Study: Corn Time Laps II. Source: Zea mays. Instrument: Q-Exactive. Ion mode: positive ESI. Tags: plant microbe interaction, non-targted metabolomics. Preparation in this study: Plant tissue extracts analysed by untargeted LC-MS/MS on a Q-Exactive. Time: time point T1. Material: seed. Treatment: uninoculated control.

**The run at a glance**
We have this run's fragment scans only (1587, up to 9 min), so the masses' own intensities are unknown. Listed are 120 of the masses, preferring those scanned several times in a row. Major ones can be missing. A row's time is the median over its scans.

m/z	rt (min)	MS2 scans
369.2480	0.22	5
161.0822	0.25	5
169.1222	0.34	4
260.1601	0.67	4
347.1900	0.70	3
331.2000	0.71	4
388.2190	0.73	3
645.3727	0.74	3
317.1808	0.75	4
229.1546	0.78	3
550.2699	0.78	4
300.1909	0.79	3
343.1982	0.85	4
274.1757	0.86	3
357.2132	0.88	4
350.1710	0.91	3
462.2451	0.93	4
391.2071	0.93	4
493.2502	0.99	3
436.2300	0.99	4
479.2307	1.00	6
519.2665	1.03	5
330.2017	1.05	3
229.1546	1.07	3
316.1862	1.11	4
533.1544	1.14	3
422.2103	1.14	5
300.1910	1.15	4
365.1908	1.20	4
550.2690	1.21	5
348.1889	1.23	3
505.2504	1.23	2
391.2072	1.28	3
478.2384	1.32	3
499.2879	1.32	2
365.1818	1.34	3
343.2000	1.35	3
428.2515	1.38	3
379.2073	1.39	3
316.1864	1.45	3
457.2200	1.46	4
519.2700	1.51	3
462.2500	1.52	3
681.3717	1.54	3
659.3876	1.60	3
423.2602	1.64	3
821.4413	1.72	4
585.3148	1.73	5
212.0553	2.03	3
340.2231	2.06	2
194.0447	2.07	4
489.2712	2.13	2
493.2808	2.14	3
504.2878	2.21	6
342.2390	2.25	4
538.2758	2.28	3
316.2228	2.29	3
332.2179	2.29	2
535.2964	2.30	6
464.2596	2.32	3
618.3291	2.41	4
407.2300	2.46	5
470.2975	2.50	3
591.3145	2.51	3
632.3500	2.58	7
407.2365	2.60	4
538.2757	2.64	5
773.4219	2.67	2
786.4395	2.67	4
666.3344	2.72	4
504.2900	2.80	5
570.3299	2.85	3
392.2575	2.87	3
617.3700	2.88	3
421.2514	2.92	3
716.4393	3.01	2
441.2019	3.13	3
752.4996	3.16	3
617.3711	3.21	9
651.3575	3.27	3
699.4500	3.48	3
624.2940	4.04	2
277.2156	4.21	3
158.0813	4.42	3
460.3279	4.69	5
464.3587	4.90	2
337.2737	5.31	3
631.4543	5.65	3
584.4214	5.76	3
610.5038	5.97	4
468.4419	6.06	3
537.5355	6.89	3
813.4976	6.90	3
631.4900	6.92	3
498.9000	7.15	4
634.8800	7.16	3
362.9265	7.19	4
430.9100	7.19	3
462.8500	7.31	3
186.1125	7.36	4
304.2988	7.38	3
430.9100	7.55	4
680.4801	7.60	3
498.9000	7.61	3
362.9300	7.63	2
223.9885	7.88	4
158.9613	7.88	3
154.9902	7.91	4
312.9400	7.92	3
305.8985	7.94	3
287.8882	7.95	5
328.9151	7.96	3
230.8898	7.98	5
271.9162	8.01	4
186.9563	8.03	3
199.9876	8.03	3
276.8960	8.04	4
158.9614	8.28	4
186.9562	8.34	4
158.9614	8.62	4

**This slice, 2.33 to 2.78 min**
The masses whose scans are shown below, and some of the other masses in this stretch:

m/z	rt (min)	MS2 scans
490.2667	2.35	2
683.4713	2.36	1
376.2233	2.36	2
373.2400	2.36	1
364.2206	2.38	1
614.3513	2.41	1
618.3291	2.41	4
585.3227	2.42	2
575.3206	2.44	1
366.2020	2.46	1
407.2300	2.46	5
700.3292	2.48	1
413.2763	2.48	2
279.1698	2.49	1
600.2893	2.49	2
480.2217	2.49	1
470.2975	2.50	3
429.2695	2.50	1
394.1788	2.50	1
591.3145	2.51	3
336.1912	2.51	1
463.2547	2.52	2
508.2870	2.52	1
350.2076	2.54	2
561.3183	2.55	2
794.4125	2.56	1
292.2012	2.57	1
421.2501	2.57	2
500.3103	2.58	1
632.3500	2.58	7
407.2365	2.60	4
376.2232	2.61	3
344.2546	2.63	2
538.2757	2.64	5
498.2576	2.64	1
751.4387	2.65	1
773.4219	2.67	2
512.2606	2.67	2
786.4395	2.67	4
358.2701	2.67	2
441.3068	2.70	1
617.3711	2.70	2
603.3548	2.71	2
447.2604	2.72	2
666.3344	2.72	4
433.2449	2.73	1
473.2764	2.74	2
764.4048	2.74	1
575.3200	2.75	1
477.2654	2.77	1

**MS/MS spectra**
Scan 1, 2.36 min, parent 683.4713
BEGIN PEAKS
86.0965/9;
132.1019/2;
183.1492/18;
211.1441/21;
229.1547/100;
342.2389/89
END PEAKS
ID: Ion formula probably C34H63N6O8+. Confidence 0.80.
Peak formulas, by exact mass: 86.0965 = C5H12N+; 183.1492 = C10H19N2O+; 211.1441 = C11H19N2O2+; 229.1547 = C11H21N2O3+; 342.2389 = C17H32N3O4+

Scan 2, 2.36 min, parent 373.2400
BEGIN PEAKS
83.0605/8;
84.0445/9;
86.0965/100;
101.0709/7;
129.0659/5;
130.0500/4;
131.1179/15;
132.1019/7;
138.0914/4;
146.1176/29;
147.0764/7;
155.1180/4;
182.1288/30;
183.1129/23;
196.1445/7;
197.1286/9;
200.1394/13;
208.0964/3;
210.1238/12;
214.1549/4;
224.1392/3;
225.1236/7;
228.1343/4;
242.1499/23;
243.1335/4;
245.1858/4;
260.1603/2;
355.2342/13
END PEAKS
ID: Low-mass fragments fit 147.0764 C5H11N2O3+, 101.0709 C4H9N2O+, 86.0965 C5H12N+, 84.0445 C4H6NO+, 83.0605 C4H7N2+.

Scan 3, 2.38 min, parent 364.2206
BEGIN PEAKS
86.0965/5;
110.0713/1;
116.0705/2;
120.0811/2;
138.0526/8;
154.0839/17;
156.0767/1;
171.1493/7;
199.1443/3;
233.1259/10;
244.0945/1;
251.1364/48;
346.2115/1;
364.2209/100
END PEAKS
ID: Tentatively diprotin A, CCC(C)C(N)C(=O)N1CCCC1C(=O)NC(C(=O)O)C(C)CC or a related isomer (C17H31N3O4, [M+Na]+). Confidence 0.58.
Chance of each structure for C17H31N3O4 [M+Na]+: diprotin A, CCC(C)C(N)C(=O)N1CCCC1C(=O)NC(C(=O)O)C(C)CC 19%; other 81%
Peak formulas, by exact mass: 86.0965 = C5H12N+; 116.0705 = C5H10NO2+; 120.0811 = C8H10N+; 138.0526 = C5H9NNaO2+; 154.0839 = C6H13NNaO2+; 171.1493 = C9H19N2O+; 199.1443 = C10H19N2O2+; 233.1259 = C11H18N2NaO2+; 251.1364 = C11H20N2NaO3+; 364.2209 = precursor

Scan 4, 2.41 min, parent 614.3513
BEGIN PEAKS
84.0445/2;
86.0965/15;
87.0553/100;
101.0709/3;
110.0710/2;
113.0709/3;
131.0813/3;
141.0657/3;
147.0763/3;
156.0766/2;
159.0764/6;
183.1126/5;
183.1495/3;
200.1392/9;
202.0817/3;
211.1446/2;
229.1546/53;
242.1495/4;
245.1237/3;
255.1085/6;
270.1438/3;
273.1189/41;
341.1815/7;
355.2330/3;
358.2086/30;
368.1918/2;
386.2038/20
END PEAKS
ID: C27H48N7O9+; most likely C27H47N7O9 as [M+H]+. No structure assigned. Confidence 0.99. Likely class: Polypeptides.
Peak formulas, by exact mass: 86.0965 = C5H12N+; 87.0553 = C3H7N2O+; 159.0764 = C6H11N2O3+; 183.1126 = C9H15N2O2+; 200.1392 = C9H18N3O2+; 229.1546 = C11H21N2O3+; 386.2038 = C16H28N5O6+

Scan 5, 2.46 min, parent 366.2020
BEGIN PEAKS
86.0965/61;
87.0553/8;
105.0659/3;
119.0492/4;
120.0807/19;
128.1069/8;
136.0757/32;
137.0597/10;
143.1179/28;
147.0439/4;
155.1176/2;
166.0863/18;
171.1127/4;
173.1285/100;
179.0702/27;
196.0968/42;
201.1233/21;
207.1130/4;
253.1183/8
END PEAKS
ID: C18H28N3O5+; most likely C18H27N3O5 as [M+H]+. No structure assigned. Confidence 0.99.
Peak formulas, by exact mass: 86.0965 = C5H12N+; 87.0553 = C3H7N2O+; 120.0807 = C8H10N+; 128.1069 = C7H14NO+; 136.0757 = C8H10NO+; 137.0597 = C8H9O2+; 143.1179 = C7H15N2O+; 166.0863 = C9H12NO2+; 173.1285 = C8H17N2O2+; 179.0702 = C10H11O3+; 196.0968 = C10H14NO3+; 201.1233 = C9H17N2O3+; 253.1183 = C12H17N2O4+

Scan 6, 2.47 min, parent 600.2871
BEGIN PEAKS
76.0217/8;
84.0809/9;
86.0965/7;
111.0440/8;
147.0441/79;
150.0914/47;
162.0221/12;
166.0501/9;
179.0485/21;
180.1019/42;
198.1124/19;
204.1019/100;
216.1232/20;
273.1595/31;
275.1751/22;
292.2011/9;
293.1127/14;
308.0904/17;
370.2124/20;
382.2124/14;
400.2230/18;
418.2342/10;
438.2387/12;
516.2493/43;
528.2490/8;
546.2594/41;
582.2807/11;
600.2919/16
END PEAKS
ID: C31H42N3O9+; most likely C31H41N3O9 as [M+H]+. No structure assigned. Confidence 0.95.
Chance of each structure for C31H41N3O9 [M+H]+: O=C(C=Cc1ccc(O)cc1)NCCCN(CCCCNCC(=O)C(O)C(O)C(O)CO)C(=O)C=Cc1ccc(O)cc1 (in silico) 14%; other 86%
Peak formulas, by exact mass: 84.0809 = C5H10N+; 86.0965 = C5H12N+; 111.0440 = C6H7O2+; 147.0441 = C9H7O2+; 150.0914 = C9H12NO+; 166.0501 = C8H8NO3+; 179.0485 = C13H7O+; 180.1019 = C10H14NO2+; 198.1124 = C10H16NO3+; 204.1019 = C12H14NO2+; 216.1232 = C10H18NO4+; 273.1595 = C16H21N2O2+; 275.1751 = C16H23N2O2+; 292.2011 = C16H26N3O2+; 293.1127 = C14H17N2O5+; 308.0904 = C18H14NO4+; 370.2124 = C21H28N3O3+; 382.2124 = C22H28N3O3+; 400.2230 = C22H30N3O4+; 418.2342 = C22H32N3O5+; 438.2387 = C25H32N3O4+; 516.2493 = C30H34N3O5+; 528.2490 = C31H34N3O5+; 546.2594 = C31H36N3O6+; 582.2807 = C31H40N3O8+; 600.2919 = precursor

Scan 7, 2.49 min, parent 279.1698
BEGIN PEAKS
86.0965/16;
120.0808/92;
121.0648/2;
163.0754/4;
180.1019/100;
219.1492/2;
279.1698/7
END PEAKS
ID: C15H23N2O3+; most likely C15H22N2O3 as [M+H]+. No structure assigned. Confidence 0.97. Likely class: Carboxylic acids and derivatives.
Chance of each structure for C15H22N2O3 [M+H]+: COC(=O)C(Cc1ccccc1)NC(=O)C(N)C(C)C 19%; other 81%
Peak formulas, by exact mass: 86.0965 = C5H12N+; 120.0808 = C8H10N+; 180.1019 = C10H14NO2+; 279.1698 = precursor

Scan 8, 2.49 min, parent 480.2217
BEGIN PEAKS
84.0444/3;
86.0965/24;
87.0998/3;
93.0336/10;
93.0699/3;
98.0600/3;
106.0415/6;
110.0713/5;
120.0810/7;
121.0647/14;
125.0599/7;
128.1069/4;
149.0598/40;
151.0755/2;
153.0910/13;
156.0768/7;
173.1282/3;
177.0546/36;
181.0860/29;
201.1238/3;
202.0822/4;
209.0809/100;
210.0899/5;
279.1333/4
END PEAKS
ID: Ion formula probably C24H34NO9+. Confidence 0.82.
Peak formulas, by exact mass: 93.0336 = C6H5O+; 121.0647 = C8H9O+; 125.0599 = C7H9O2+; 149.0598 = C9H9O2+; 153.0910 = C9H13O2+; 177.0546 = C10H9O3+; 181.0860 = C10H13O3+; 209.0809 = C11H13O4+

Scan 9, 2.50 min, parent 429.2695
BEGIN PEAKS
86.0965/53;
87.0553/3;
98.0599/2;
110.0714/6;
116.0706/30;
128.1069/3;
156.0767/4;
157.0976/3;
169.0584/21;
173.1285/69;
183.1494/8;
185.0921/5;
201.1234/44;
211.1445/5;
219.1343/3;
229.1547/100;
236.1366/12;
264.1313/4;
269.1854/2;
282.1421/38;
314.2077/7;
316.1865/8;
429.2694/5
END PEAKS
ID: C20H37N4O6+; most likely C20H36N4O6 as [M+H]+. No structure assigned. Confidence 0.99.
Peak formulas, by exact mass: 86.0965 = C5H12N+; 110.0714 = C5H8N3+; 116.0706 = C5H10NO2+; 173.1285 = C8H17N2O2+; 183.1494 = C10H19N2O+; 185.0921 = C8H13N2O3+; 201.1234 = C9H17N2O3+; 211.1445 = C11H19N2O2+; 229.1547 = C11H21N2O3+; 314.2077 = C15H28N3O4+; 316.1865 = C14H26N3O5+; 429.2694 = precursor

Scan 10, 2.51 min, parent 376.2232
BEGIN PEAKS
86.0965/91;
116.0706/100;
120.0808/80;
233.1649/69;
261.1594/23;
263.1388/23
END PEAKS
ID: Tentatively Leu-Phe-Pro, CC(C)CC(N)C(=O)NC(Cc1ccccc1)C(=O)N1CCCC1C(=O)O or a related isomer (C20H29N3O4, [M+H]+). Confidence 0.52. Likely class: Carboxylic acids and derivatives.
Chance of each structure for C20H29N3O4 [M+H]+: Leu-Phe-Pro, CC(C)CC(N)C(=O)NC(Cc1ccccc1)C(=O)N1CCCC1C(=O)O 25%; Ile-Phe-Pro, CCC(C)C(N)C(=O)NC(Cc1ccccc1)C(=O)N1CCCC1C(=O)O 9%; Phe-Leu-Pro, CC(C)CC(NC(=O)C(N)Cc1ccccc1)C(=O)N1CCCC1C(=O)O 4%; Phe-Ile-Pro, CCC(C)C(NC(=O)C(N)Cc1ccccc1)C(=O)N1CCCC1C(=O)O 4%; other 58%
Peak formulas, by exact mass: 86.0965 = C5H12N+; 116.0706 = C5H10NO2+; 120.0808 = C8H10N+; 233.1649 = C14H21N2O+; 261.1594 = C15H21N2O2+; 263.1388 = C14H19N2O3+

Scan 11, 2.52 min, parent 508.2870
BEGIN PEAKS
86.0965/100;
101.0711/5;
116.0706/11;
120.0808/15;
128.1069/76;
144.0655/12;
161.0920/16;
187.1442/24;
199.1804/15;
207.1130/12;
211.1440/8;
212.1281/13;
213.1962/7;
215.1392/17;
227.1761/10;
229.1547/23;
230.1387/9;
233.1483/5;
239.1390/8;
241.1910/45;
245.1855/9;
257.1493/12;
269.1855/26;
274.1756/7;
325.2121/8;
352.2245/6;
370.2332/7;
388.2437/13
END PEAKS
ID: Low-mass fragments fit 161.0920 C6H13N2O3+, 144.0655 C6H10NO3+, 120.0808 C8H10N+, 116.0706 C5H10NO2+, 101.0711 C4H9N2O+, 86.0965 C5H12N+. Tentative formulas, best first: C22H42N3O10+, score 0.09.

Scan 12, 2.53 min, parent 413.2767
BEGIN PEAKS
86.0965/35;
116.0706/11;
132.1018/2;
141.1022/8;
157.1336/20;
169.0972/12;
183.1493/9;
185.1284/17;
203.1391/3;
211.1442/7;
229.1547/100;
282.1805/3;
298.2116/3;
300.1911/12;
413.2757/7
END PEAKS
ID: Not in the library, but it fragments like diprotin A (CCC(C)C(N)C(=O)N1CCCC1C(=O)NC(C(=O)O)C(C)CC) offset by +71.0371 = +C3H5NO. Formula C20H36N4O5, [M+H]+. Treat the relationship as a lead only.
Peak formulas, by exact mass: 86.0965 = C5H12N+; 116.0706 = C5H10NO2+; 132.1018 = C6H14NO2+; 141.1022 = C7H13N2O+; 157.1336 = C8H17N2O+; 169.0972 = C8H13N2O2+; 183.1493 = C10H19N2O+; 203.1391 = C9H19N2O3+; 211.1442 = C11H19N2O2+; 229.1547 = C11H21N2O3+; 282.1805 = C14H24N3O3+; 300.1911 = C14H26N3O4+; 413.2757 = precursor

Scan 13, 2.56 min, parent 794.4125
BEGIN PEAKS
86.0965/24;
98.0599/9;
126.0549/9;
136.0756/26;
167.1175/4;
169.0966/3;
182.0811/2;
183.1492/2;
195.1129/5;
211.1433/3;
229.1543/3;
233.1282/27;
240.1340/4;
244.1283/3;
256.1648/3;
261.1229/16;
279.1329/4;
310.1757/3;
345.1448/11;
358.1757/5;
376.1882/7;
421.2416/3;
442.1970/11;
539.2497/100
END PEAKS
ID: C40H56N7O10+; most likely C40H55N7O10 as [M+H]+. No structure assigned. Confidence 0.96. Likely class: Polypeptides.
Peak formulas, by exact mass: 86.0965 = C5H12N+; 98.0599 = C5H8NO+; 126.0549 = C6H8NO2+; 136.0756 = C8H10NO+; 167.1175 = C9H15N2O+; 195.1129 = C10H15N2O2+; 233.1282 = C13H17N2O2+; 240.1340 = C11H18N3O3+; 261.1229 = C14H17N2O3+; 279.1329 = C14H19N2O4+; 539.2497 = C28H35N4O7+

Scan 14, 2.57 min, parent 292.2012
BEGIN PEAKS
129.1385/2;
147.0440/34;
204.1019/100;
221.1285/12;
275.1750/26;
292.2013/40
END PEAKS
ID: Composition C16H26N3O2+; not identified further. May be an in-source fragment. Confidence 1.00.
Peak formulas, by exact mass: 147.0440 = C9H7O2+; 204.1019 = C12H14NO2+; 221.1285 = C12H17N2O2+; 275.1750 = C16H23N2O2+; 292.2013 = precursor

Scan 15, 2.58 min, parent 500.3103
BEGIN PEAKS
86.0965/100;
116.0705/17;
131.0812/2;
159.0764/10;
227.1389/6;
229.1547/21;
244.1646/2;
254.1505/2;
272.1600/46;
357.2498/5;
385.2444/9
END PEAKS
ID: C23H42N5O7+; most likely C23H41N5O7 as [M+H]+. No structure assigned. Confidence 0.97.
Peak formulas, by exact mass: 86.0965 = C5H12N+; 116.0705 = C5H10NO2+; 159.0764 = C6H11N2O3+; 227.1389 = C11H19N2O3+; 229.1547 = C11H21N2O3+; 272.1600 = C12H22N3O4+; 357.2498 = C17H33N4O4+; 385.2444 = C18H33N4O5+

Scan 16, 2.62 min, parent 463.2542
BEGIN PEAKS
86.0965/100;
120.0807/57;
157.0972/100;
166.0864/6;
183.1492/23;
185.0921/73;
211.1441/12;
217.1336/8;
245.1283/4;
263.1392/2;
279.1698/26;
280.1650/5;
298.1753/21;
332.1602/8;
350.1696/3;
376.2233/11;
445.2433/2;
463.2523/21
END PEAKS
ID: C23H35N4O6+; most likely C23H34N4O6 as [M+H]+. No structure assigned. Confidence 0.98. Likely class: Polypeptides.
Chance of each structure for C23H34N4O6 [M+H]+: CC(C)CC(NC(=O)C1CCCN1C(=O)C(N)CO)C(=O)NC(Cc1ccccc1)C(=O)O (in silico) 16%; other 84%
Peak formulas, by exact mass: 86.0965 = C5H12N+; 120.0807 = C8H10N+; 157.0972 = C7H13N2O2+; 166.0864 = C9H12NO2+; 183.1492 = C10H19N2O+; 185.0921 = C8H13N2O3+; 211.1441 = C11H19N2O2+; 217.1336 = C13H17N2O+; 245.1283 = C14H17N2O2+; 279.1698 = C15H23N2O3+; 280.1650 = C14H22N3O3+; 298.1753 = C14H24N3O4+; 332.1602 = C17H22N3O4+; 376.2233 = C20H30N3O4+; 463.2523 = precursor

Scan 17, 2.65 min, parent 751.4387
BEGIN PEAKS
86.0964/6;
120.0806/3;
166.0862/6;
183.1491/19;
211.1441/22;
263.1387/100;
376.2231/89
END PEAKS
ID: Elutes with scan 10, and together they fit one molecule, C20H29N3O4, as [M+H]+ there and [2M+H]+ here. That would make the ion C40H59N6O8+.
Peak formulas, by exact mass: 86.0964 = C5H12N+; 166.0862 = C9H12NO2+; 183.1491 = C10H19N2O+; 211.1441 = C11H19N2O2+; 263.1387 = C14H19N2O3+; 376.2231 = C20H30N3O4+

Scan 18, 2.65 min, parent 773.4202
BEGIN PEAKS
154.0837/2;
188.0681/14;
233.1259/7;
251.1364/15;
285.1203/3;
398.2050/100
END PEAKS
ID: Elutes with scan 10, and the two masses fit one molecule, C20H29N3O4, as [M+H]+ there and [2M+Na]+ here. The ion is then C40H58N6NaO8+.
Peak formulas, by exact mass: 188.0681 = C9H11NNaO2+; 233.1259 = C11H18N2NaO2+

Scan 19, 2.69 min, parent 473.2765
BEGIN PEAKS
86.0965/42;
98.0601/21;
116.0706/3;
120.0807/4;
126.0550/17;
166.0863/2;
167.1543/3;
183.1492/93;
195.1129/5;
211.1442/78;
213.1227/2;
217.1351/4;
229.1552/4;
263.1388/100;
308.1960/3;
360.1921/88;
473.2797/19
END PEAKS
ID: C25H37N4O5+; most likely C25H36N4O5 as [M+H]+. No structure assigned. Confidence 1.00.
Chance of each structure for C25H36N4O5 [M+H]+: CCC(C)C(N)C(=O)N1CCCC1C(=O)N1CCCC1C(=O)NC(Cc1ccccc1)C(=O)O (in silico) 10%; CC(C)CC(N)C(=O)N1CCCC1C(=O)N1CCCC1C(=O)NC(Cc1ccccc1)C(=O)O (in silico) 8%; other 82%
Peak formulas, by exact mass: 86.0965 = C5H12N+; 98.0601 = C5H8NO+; 126.0550 = C6H8NO2+; 183.1492 = C10H19N2O+; 195.1129 = C10H15N2O2+; 211.1442 = C11H19N2O2+; 263.1388 = C14H19N2O3+; 360.1921 = C19H26N3O4+; 473.2797 = precursor

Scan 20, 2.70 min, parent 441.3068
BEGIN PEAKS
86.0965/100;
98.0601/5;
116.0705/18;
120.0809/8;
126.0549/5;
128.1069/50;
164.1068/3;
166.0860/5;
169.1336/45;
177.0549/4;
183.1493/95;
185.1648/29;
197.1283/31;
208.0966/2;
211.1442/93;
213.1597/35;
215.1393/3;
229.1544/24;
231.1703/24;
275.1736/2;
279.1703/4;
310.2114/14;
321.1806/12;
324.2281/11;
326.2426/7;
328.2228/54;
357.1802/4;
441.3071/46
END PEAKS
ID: C22H41N4O5+; most likely C22H40N4O5 as [M+H]+. No structure assigned. Confidence 0.98.
Peak formulas, by exact mass: 86.0965 = C5H12N+; 98.0601 = C5H8NO+; 116.0705 = C5H10NO2+; 120.0809 = C8H10N+; 126.0549 = C6H8NO2+; 128.1069 = C7H14NO+; 166.0860 = C9H12NO2+; 169.1336 = C9H17N2O+; 183.1493 = C10H19N2O+; 185.1648 = C10H21N2O+; 197.1283 = C10H17N2O2+; 211.1442 = C11H19N2O2+; 213.1597 = C11H21N2O2+; 229.1544 = C11H21N2O3+; 231.1703 = C11H23N2O3+; 310.2114 = C16H28N3O3+; 324.2281 = C17H30N3O3+; 326.2426 = C17H32N3O3+; 328.2228 = C16H30N3O4+; 441.3071 = precursor

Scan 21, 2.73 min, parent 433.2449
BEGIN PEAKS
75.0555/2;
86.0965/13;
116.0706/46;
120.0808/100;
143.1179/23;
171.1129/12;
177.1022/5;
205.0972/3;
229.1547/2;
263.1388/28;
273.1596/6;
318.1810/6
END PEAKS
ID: C22H33N4O5+; most likely C22H32N4O5 as [M+H]+. No structure assigned. Confidence 1.00.
Chance of each structure for C22H32N4O5 [M+H]+: CC(C)CC(NC(=O)CN)C(=O)NC(Cc1ccccc1)C(=O)N1CCCC1C(=O)O (in silico) 9%; CCC(C)C(NC(=O)CN)C(=O)NC(Cc1ccccc1)C(=O)N1CCCC1C(=O)O (in silico) 5%; other 86%
Peak formulas, by exact mass: 86.0965 = C5H12N+; 116.0706 = C5H10NO2+; 120.0808 = C8H10N+; 143.1179 = C7H15N2O+; 171.1129 = C8H15N2O2+; 177.1022 = C10H13N2O+; 263.1388 = C14H19N2O3+; 273.1596 = C16H21N2O2+; 318.1810 = C17H24N3O3+

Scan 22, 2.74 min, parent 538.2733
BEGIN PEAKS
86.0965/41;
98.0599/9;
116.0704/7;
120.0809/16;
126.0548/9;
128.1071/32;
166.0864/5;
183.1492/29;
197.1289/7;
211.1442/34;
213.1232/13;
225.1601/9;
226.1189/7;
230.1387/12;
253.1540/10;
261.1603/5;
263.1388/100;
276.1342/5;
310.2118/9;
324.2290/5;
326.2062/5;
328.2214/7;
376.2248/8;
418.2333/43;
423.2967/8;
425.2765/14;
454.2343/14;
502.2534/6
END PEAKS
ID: C26H40N3O9+; most likely C26H39N3O9 as [M+H]+. No structure assigned. Confidence 0.96. Likely class: Carboxylic acids and derivatives.
Peak formulas, by exact mass: 86.0965 = C5H12N+; 98.0599 = C5H8NO+; 116.0704 = C5H10NO2+; 120.0809 = C8H10N+; 126.0548 = C6H8NO2+; 128.1071 = C7H14NO+; 166.0864 = C9H12NO2+; 183.1492 = C10H19N2O+; 197.1289 = C10H17N2O2+; 211.1442 = C11H19N2O2+; 213.1232 = C10H17N2O3+; 225.1601 = C12H21N2O2+; 226.1189 = C10H16N3O3+; 230.1387 = C11H20NO4+; 253.1540 = C13H21N2O3+; 261.1603 = C15H21N2O2+; 263.1388 = C14H19N2O3+; 276.1342 = C14H18N3O3+; 310.2118 = C16H28N3O3+; 324.2290 = C17H30N3O3+; 326.2062 = C16H28N3O4+; 328.2214 = C16H30N3O4+; 418.2333 = C22H32N3O5+; 425.2765 = C23H39NO6+•; 454.2343 = C25H32N3O5+; 502.2534 = C26H36N3O7+

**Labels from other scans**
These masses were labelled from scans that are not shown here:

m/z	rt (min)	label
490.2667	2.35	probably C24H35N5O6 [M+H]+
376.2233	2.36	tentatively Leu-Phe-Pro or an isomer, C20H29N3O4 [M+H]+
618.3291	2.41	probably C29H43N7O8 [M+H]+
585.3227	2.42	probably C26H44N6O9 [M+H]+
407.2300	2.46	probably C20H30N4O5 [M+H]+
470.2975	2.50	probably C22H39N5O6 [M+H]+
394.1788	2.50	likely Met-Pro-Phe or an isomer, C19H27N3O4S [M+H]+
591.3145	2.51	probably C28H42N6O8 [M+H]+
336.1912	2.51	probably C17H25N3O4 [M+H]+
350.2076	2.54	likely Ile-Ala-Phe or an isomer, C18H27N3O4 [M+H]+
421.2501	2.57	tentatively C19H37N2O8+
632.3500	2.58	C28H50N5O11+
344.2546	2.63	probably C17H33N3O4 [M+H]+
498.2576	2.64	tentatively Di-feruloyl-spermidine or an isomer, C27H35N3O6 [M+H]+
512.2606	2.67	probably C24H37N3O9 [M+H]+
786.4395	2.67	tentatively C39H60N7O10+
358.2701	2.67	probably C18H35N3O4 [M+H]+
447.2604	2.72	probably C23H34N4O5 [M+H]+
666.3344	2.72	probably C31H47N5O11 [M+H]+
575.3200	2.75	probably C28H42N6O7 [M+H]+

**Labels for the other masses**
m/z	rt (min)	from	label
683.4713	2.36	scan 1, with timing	probably [2M+H]+ of the molecule that gives 364.2206 (tentatively diprotin A or an isomer)
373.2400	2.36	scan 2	not assigned
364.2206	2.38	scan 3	tentatively diprotin A or an isomer, C17H31N3O4 [M+Na]+
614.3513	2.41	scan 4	probably C27H47N7O9 [M+H]+
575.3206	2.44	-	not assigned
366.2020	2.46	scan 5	probably C18H27N3O5 [M+H]+
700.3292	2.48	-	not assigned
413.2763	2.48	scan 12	probably C20H36N4O5 [M+H]+
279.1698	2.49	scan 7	probably C15H22N2O3 [M+H]+
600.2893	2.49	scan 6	probably C31H41N3O9 [M+H]+
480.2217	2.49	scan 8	tentatively C24H34NO9+
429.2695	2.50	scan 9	probably C20H36N4O6 [M+H]+
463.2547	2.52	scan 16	probably C23H34N4O6 [M+H]+
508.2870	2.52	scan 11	not assigned
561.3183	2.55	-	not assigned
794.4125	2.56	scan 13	probably C40H55N7O10 [M+H]+
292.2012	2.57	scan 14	C16H26N3O2+
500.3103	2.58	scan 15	probably C23H41N5O7 [M+H]+
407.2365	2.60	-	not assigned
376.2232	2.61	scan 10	tentatively Leu-Phe-Pro or an isomer, C20H29N3O4 [M+H]+
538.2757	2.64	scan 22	probably C26H39N3O9 [M+H]+
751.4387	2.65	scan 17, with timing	probably [2M+H]+ of the molecule that gives 376.2232 (tentatively Leu-Phe-Pro or an isomer)
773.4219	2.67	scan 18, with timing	probably [2M+Na]+ of the molecule that gives 376.2232 (tentatively Leu-Phe-Pro or an isomer)
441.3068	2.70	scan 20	probably C22H40N4O5 [M+H]+
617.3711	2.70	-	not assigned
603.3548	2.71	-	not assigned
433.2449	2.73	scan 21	probably C22H32N4O5 [M+H]+
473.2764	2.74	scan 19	probably C25H36N4O5 [M+H]+
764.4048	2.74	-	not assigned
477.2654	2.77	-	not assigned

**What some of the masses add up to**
- At 2.38 min, 2 masses probably come from one molecule, tentatively diprotin A or an isomer (C17H31N3O4): 364.2206 [M+Na]+ and 683.4713 [2M+H]+.
- At 2.61 min, 3 masses probably come from one molecule, tentatively Leu-Phe-Pro or an isomer (C20H29N3O4): 376.2232 [M+H]+, 751.4387 [2M+H]+ and 773.4219 [2M+Na]+.